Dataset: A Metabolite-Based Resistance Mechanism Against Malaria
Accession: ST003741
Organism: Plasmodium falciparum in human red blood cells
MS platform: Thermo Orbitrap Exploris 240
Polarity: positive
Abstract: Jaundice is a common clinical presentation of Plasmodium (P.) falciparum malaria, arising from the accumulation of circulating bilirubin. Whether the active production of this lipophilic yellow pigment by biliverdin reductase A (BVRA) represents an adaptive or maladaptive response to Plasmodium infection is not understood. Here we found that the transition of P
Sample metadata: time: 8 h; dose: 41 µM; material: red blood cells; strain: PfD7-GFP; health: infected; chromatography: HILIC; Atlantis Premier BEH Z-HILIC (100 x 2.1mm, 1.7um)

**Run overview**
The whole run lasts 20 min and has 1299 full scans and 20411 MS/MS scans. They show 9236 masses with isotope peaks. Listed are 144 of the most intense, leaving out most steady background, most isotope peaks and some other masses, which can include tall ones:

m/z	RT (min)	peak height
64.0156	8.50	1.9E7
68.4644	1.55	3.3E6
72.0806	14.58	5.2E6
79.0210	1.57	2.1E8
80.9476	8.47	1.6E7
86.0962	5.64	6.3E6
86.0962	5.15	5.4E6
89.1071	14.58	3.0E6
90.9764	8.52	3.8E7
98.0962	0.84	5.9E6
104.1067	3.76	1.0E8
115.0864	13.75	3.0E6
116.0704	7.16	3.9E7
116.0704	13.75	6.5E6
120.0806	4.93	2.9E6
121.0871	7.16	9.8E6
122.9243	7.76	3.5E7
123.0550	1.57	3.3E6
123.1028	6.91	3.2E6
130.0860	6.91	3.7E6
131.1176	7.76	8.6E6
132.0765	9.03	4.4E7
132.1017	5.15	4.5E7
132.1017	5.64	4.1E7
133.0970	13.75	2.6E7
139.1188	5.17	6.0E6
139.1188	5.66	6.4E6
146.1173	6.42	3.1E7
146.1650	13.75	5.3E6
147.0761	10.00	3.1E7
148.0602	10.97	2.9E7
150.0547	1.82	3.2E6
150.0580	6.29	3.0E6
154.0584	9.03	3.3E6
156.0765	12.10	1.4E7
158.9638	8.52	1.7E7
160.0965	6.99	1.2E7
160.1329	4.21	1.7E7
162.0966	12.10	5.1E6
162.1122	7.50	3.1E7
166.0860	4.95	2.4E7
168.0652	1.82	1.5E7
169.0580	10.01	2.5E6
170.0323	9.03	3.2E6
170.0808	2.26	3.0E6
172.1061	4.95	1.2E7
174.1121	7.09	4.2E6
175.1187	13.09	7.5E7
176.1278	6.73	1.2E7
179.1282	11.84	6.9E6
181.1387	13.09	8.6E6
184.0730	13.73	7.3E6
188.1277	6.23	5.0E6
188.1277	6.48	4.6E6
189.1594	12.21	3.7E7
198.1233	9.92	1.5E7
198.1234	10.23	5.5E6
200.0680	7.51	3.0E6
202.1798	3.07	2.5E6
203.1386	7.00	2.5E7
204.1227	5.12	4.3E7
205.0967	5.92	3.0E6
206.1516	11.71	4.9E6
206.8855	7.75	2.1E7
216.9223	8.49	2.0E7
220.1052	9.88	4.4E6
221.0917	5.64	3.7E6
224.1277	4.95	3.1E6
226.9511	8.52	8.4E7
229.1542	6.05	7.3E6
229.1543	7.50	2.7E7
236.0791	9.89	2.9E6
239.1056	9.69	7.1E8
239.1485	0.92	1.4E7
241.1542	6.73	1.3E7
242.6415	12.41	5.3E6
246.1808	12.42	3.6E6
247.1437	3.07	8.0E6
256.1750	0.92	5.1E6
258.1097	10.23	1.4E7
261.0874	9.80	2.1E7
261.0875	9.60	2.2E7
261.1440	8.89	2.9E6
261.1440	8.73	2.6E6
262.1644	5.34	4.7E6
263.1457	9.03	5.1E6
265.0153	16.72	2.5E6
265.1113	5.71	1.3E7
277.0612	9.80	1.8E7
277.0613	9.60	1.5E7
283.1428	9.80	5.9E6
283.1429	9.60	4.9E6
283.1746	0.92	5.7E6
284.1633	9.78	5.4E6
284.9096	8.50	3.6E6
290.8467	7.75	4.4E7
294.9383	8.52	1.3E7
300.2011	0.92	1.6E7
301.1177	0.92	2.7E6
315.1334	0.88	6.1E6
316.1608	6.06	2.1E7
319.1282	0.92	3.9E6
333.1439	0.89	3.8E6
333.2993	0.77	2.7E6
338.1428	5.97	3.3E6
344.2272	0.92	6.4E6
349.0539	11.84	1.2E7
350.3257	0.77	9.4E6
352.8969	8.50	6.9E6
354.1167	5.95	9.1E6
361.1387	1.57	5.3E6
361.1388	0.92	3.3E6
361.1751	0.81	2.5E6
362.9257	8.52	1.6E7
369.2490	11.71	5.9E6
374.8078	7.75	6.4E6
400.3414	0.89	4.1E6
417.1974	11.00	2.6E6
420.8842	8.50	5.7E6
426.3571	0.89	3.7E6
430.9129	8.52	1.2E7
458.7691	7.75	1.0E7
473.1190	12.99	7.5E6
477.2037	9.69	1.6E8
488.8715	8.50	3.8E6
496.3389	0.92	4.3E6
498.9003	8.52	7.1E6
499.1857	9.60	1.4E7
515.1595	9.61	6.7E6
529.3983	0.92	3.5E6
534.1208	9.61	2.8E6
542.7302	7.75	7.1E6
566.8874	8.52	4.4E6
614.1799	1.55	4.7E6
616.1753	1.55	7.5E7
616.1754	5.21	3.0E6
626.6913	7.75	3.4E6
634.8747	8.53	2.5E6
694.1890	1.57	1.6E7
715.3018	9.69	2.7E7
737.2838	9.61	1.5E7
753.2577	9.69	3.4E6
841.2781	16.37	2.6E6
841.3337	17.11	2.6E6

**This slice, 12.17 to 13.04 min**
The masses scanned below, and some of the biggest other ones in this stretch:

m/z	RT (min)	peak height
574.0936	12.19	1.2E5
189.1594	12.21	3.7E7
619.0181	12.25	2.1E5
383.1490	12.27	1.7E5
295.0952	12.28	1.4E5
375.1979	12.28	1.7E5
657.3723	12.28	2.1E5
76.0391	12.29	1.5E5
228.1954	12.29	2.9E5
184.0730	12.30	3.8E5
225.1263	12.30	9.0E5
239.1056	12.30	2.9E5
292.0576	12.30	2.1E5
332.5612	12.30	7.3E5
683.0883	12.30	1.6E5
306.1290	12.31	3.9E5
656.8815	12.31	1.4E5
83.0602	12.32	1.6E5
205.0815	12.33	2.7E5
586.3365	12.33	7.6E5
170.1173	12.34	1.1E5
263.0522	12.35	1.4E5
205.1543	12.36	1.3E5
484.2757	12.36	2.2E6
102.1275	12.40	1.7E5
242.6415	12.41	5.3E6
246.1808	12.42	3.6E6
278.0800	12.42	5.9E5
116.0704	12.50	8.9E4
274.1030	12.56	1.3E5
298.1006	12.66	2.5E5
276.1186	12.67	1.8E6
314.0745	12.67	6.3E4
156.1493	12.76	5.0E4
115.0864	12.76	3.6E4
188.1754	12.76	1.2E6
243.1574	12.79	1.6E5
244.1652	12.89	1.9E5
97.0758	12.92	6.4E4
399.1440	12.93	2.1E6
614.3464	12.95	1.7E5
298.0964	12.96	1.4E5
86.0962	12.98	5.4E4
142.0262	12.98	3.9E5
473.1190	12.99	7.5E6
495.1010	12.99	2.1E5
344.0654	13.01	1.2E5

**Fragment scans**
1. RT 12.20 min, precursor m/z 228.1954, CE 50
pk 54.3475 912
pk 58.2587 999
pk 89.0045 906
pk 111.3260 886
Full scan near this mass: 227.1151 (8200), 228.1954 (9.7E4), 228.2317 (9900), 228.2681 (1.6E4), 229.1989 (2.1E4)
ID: Composition C13H26NO2+; not identified further. This scan alone may not settle the call. Much of the strong signal is not assigned to this ion.

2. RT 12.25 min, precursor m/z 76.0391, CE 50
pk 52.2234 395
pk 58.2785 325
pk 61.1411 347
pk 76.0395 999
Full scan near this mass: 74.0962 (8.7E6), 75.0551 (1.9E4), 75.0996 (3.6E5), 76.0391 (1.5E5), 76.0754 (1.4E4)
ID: Tentative composition C2H6NO2+. This scan alone may not settle the call. Much of the strong signal is not assigned to this ion.

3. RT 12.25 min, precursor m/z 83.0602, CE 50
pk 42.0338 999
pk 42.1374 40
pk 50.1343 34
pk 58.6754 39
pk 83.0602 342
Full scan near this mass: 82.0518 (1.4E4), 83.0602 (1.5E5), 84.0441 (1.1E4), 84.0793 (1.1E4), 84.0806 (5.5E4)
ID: Composition C4H7N2+; not identified further. This scan alone may not settle the call. (p = 0.96).
Annotated peaks: m/z 83.0602 C4H7N2+ (precursor); m/z 42.0338 C2H4N+ (C2H3N lost)

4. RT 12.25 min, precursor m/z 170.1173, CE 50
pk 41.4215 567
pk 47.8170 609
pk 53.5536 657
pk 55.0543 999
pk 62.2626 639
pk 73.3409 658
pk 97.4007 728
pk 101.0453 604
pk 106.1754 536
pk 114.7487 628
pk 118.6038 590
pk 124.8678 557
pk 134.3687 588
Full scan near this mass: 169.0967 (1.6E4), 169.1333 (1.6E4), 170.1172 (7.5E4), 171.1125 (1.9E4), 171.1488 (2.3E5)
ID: Composition C9H16NO2+; not identified further. Much of the strong signal is not assigned to this ion.

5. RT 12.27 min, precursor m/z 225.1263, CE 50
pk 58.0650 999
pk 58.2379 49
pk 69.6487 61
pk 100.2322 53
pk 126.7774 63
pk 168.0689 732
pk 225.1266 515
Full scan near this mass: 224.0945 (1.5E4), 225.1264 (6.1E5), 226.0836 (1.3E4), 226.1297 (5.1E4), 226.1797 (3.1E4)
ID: Composition C8H21N2O3S+; not identified further. (p = 0.99).
Annotated peaks: m/z 225.1266 C8H21N2O3S+ (precursor); m/z 168.0689 C5H14NO3S+ (C3H7N lost); m/z 58.0650 C3H8N+ (C5H13NO3S lost)

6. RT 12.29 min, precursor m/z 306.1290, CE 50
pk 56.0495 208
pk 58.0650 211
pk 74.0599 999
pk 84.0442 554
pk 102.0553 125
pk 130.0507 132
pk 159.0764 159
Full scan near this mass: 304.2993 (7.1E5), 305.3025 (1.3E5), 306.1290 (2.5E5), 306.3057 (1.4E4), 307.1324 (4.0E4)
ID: C11H20N3O7+; most likely C11H19N3O7 as [M+H]+. No structure assigned. (p = 0.97).
Annotated peaks: m/z 159.0764 C6H11N2O3+ (C5H9NO4 lost); m/z 130.0507 C5H8NO3+ (C6H12N2O4 lost); m/z 102.0553 C4H8NO2+; m/z 84.0442 C4H6NO+; m/z 74.0599 C3H8NO+; m/z 58.0650 C3H8N+; m/z 56.0495 C3H6N+

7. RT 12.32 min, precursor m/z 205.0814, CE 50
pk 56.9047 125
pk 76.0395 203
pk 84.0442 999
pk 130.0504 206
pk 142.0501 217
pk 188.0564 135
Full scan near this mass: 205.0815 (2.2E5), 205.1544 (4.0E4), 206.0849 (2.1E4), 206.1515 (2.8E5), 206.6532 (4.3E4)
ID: [M+H]+, C7H12N2O5, NC(CCC(=O)NCC(=O)O)C(=O)O, Glutamylglycine [level 2].
Annotated peaks: m/z 142.0501 C6H8NO3+ (CH5NO2 lost); m/z 130.0504 C5H8NO3+ (C2H5NO2 lost); m/z 84.0442 C4H6NO+ (C3H7NO4 lost); m/z 76.0395 C2H6NO2+ (C5H7NO3 lost)

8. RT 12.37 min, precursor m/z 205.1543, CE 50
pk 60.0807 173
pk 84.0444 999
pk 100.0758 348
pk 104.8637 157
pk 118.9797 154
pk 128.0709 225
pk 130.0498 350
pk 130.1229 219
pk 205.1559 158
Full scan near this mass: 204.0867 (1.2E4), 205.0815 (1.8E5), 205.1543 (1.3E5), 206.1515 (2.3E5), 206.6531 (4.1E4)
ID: Composition C9H21N2O3+; not identified further. (p = 0.98).
Annotated peaks: m/z 205.1559 C9H21N2O3+ (precursor); m/z 130.1229 C7H16NO+ (C2H5NO2 lost); m/z 128.0709 C6H10NO2+; m/z 100.0758 C5H10NO+ (C4H11NO2 lost); m/z 84.0444 C4H6NO+; m/z 60.0807 C3H10N+ (C6H11NO3 lost)

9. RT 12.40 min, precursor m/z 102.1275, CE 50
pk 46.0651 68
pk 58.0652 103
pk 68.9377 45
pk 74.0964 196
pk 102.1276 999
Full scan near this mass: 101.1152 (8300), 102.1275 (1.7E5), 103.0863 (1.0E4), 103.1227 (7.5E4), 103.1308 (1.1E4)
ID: [M+H]+ of C6H15N, probably Triethylamine, CCN(CC)CC. (p = 0.71). Likely class: Organonitrogen compounds.
Ranked candidates for C6H15N [M+H]+: Triethylamine, CCN(CC)CC 71%; not listed 29%
Annotated peaks: m/z 102.1276 C6H16N+ (precursor); m/z 74.0964 C4H12N+ (C2H4 lost); m/z 58.0652 C3H8N+ (C3H8 lost); m/z 46.0651 C2H8N+ (C4H8 lost)

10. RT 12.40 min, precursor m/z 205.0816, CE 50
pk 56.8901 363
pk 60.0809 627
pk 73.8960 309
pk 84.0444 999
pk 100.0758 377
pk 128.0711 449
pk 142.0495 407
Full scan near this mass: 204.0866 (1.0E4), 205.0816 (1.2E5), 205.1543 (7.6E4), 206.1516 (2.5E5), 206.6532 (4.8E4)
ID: Tentative composition C7H13N2O5+. (p = 0.81). Likely class: Carboxylic acids and derivatives.
Ranked candidates for C7H12N2O5 [M+H]+: NC(CCC(=O)O)C(=O)NCC(=O)O 26%; glycyl-glutamate, NCC(=O)NC(CCC(=O)O)C(=O)O 8%; Glutamylglycine, NC(CCC(=O)NCC(=O)O)C(=O)O 6%; 5-amino-2-(methoxycarbonylamino)-5-oxopentanoic acid, COC(=O)NC(CCC(N)=O)C(=O)O 3%; COC(=O)C(N)CC(C(=N)O)C(=O)O (in silico) 3%; not listed 54%
Annotated peaks: m/z 142.0495 C6H8NO3+ (CH5NO2 lost); m/z 128.0711 C6H10NO2+ (CH3NO3 lost); m/z 100.0758 C5H10NO+ (C2H3NO4 lost); m/z 84.0444 C4H6NO+ (C3H7NO4 lost); m/z 60.0809 C3H10N+ (C4H3NO5 lost)

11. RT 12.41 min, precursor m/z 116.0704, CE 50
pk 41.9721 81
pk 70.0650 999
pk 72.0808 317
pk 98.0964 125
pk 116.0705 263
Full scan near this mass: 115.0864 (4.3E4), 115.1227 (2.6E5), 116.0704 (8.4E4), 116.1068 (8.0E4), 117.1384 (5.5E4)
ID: C5H10NO2+; most likely C5H9NO2 as [M+H]+. No structure assigned. (p = 0.84) The spectrum may be mixed.
Ranked candidates for C5H9NO2 [M+H]+: Proline, O=C(O)C1CCCN1 37%; not listed 63%
Annotated peaks: m/z 116.0705 C5H10NO2+ (precursor); m/z 72.0808 C4H10N+ (CO2 lost); m/z 70.0650 C4H8N+ (CH2O2 lost)

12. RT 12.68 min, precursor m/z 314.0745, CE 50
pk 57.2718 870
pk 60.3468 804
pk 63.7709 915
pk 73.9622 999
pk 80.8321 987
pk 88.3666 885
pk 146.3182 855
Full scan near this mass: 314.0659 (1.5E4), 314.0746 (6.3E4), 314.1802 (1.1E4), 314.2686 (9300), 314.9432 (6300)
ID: Composition C10H17KN3O6+; not identified further. This ion alone may not settle the call. Much of the strong signal is not assigned to this ion.

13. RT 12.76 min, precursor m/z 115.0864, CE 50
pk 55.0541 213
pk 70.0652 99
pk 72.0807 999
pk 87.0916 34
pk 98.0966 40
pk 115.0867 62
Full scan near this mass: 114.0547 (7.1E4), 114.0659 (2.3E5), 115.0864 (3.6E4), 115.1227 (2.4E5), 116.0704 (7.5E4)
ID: C5H11N2O+; most likely C5H10N2O as [M+H]+. No structure assigned. (p = 0.90) The spectrum may be mixed.
Annotated peaks: m/z 115.0867 C5H11N2O+ (precursor); m/z 72.0807 C4H10N+ (HNCO lost); m/z 70.0652 C4H8N+ (CH3NO lost); m/z 55.0541 C4H7+ (CH4N2O lost)

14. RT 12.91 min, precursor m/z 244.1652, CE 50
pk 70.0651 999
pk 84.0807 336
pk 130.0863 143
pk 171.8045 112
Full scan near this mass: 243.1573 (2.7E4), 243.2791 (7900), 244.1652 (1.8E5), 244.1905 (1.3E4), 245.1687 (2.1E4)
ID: C11H22N3O3+; most likely C11H21N3O3 as [M+H]+. No structure assigned. (p = 0.99).
Ranked candidates for C11H21N3O3 [M+H]+: prolyllysine, NCCCCC(NC(=O)C1CCCN1)C(=O)O 15%; N6-Prolyl-Lysine, NC(CCCCNC(=O)C1CCCN1)C(=O)O 5%; not listed 80%
Annotated peaks: m/z 130.0863 C6H12NO2+ (C5H10N2O lost); m/z 84.0807 C5H10N+ (C6H12N2O3 lost); m/z 70.0651 C4H8N+ (C7H14N2O3 lost)

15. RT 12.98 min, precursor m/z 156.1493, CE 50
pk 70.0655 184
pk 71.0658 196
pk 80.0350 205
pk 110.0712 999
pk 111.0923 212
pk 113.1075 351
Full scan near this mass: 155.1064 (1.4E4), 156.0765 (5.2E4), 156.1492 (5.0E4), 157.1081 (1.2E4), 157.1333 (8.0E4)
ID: Composition C8H18N3+; not identified further. This scan alone may not settle the call. Much of the strong signal is not assigned to this ion. The spectrum may be mixed.

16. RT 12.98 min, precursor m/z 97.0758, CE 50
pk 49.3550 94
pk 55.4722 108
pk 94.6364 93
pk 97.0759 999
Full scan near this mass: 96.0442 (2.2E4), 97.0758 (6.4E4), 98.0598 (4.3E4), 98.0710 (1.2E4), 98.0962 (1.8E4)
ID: Composition C5H9N2+; not identified further. This scan alone may not settle the call.

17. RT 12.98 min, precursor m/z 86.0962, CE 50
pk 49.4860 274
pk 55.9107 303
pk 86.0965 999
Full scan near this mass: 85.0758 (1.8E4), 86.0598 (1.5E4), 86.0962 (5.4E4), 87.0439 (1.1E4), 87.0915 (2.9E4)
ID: Composition C5H12N+; not identified further. This scan alone may not settle the call.

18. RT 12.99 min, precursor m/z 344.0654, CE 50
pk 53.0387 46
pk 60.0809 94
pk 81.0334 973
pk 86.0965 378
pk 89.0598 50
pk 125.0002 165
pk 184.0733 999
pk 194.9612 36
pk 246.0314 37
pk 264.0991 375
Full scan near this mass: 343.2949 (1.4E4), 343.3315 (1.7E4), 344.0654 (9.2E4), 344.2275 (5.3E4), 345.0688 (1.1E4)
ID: Formula only (level 4): ion C10H20NO8P2+; adduct uncertain.
Annotated peaks: m/z 264.0991 C10H19NO5P+ (HPO3 lost); m/z 184.0733 C5H15NO4P+ (C5H5O4P lost); m/z 125.0002 C2H6O4P+; m/z 89.0598 C4H9O2+; m/z 86.0965 C5H12N+; m/z 81.0334 C5H5O+; m/z 60.0809 C3H10N+; m/z 53.0387 C4H5+

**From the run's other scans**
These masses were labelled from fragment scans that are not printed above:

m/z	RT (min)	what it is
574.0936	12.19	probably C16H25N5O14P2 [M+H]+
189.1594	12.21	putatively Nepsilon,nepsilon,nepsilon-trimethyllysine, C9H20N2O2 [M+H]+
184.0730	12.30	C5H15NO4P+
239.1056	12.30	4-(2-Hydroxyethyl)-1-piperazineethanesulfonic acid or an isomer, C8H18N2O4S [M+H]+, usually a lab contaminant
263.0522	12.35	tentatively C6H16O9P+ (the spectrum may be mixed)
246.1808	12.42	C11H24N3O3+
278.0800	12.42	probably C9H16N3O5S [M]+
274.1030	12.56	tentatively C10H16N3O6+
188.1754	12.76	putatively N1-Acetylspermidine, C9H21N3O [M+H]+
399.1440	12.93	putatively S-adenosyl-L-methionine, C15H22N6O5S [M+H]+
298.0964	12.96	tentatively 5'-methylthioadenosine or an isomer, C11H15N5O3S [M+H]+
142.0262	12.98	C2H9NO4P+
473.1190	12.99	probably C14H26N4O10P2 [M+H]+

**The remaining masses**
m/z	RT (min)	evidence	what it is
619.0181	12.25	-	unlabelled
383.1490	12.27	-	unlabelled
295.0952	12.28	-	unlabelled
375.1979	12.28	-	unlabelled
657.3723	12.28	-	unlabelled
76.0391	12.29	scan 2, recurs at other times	tentatively C2H6NO2+ (the spectrum may be mixed) (perhaps background, or a peak's tail)
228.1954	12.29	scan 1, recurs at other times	probably C13H26NO2+ (the spectrum may be mixed) (perhaps background, or a peak's tail)
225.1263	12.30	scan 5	C8H21N2O3S+
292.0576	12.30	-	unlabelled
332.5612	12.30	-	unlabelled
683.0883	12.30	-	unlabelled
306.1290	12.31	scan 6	probably C11H19N3O7 [M+H]+
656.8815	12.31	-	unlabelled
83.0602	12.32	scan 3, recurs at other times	probably C4H7N2+ (perhaps background, or a peak's tail)
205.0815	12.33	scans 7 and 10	putatively Glutamylglycine, C7H12N2O5 [M+H]+
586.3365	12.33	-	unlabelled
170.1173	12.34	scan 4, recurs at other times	probably C9H16NO2+ (the spectrum may be mixed) (perhaps background, or a peak's tail)
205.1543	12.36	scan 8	C9H21N2O3+
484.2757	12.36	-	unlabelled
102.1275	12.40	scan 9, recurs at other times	likely Triethylamine, C6H15N [M+H]+, usually a lab contaminant (perhaps background, or a peak's tail)
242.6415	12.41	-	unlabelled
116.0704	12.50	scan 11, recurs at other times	probably C5H9NO2 [M+H]+ (the spectrum may be mixed) (perhaps background, or a peak's tail)
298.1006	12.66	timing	probably [M+Na]+ of the molecule that gives 314.0745 (C10H17N3O6)
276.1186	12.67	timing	probably [M+H]+ of the molecule that gives 314.0745 (C10H17N3O6)
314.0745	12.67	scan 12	probably C10H17KN3O6+ (the spectrum may be mixed), which with 276.1186 and 298.1006 fits [M+K]+ of C10H17N3O6
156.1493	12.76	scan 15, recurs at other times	probably C8H18N3+ (the spectrum may be mixed) (perhaps background, or a peak's tail)
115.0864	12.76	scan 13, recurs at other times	probably C5H10N2O [M+H]+ (the spectrum may be mixed) (perhaps background, or a peak's tail)
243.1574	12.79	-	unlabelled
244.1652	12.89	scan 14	probably C11H21N3O3 [M+H]+
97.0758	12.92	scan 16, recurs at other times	probably C5H9N2+ (perhaps background, or a peak's tail)
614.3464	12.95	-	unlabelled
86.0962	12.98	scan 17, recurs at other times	probably C5H12N+ (perhaps background, or a peak's tail)
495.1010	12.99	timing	probably [M+Na]+ of the molecule that gives 473.1190 (C14H26N4O10P2)
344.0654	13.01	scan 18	C10H20NO8P2+

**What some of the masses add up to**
- At 12.67 min, 3 masses probably come from one molecule, C10H17N3O6: 314.0745 [M+K]+, 276.1186 [M+H]+ and 298.1006 [M+Na]+.
- At 12.99 min, 2 masses probably come from one molecule, C14H26N4O10P2: 473.1190 [M+H]+ and 495.1010 [M+Na]+.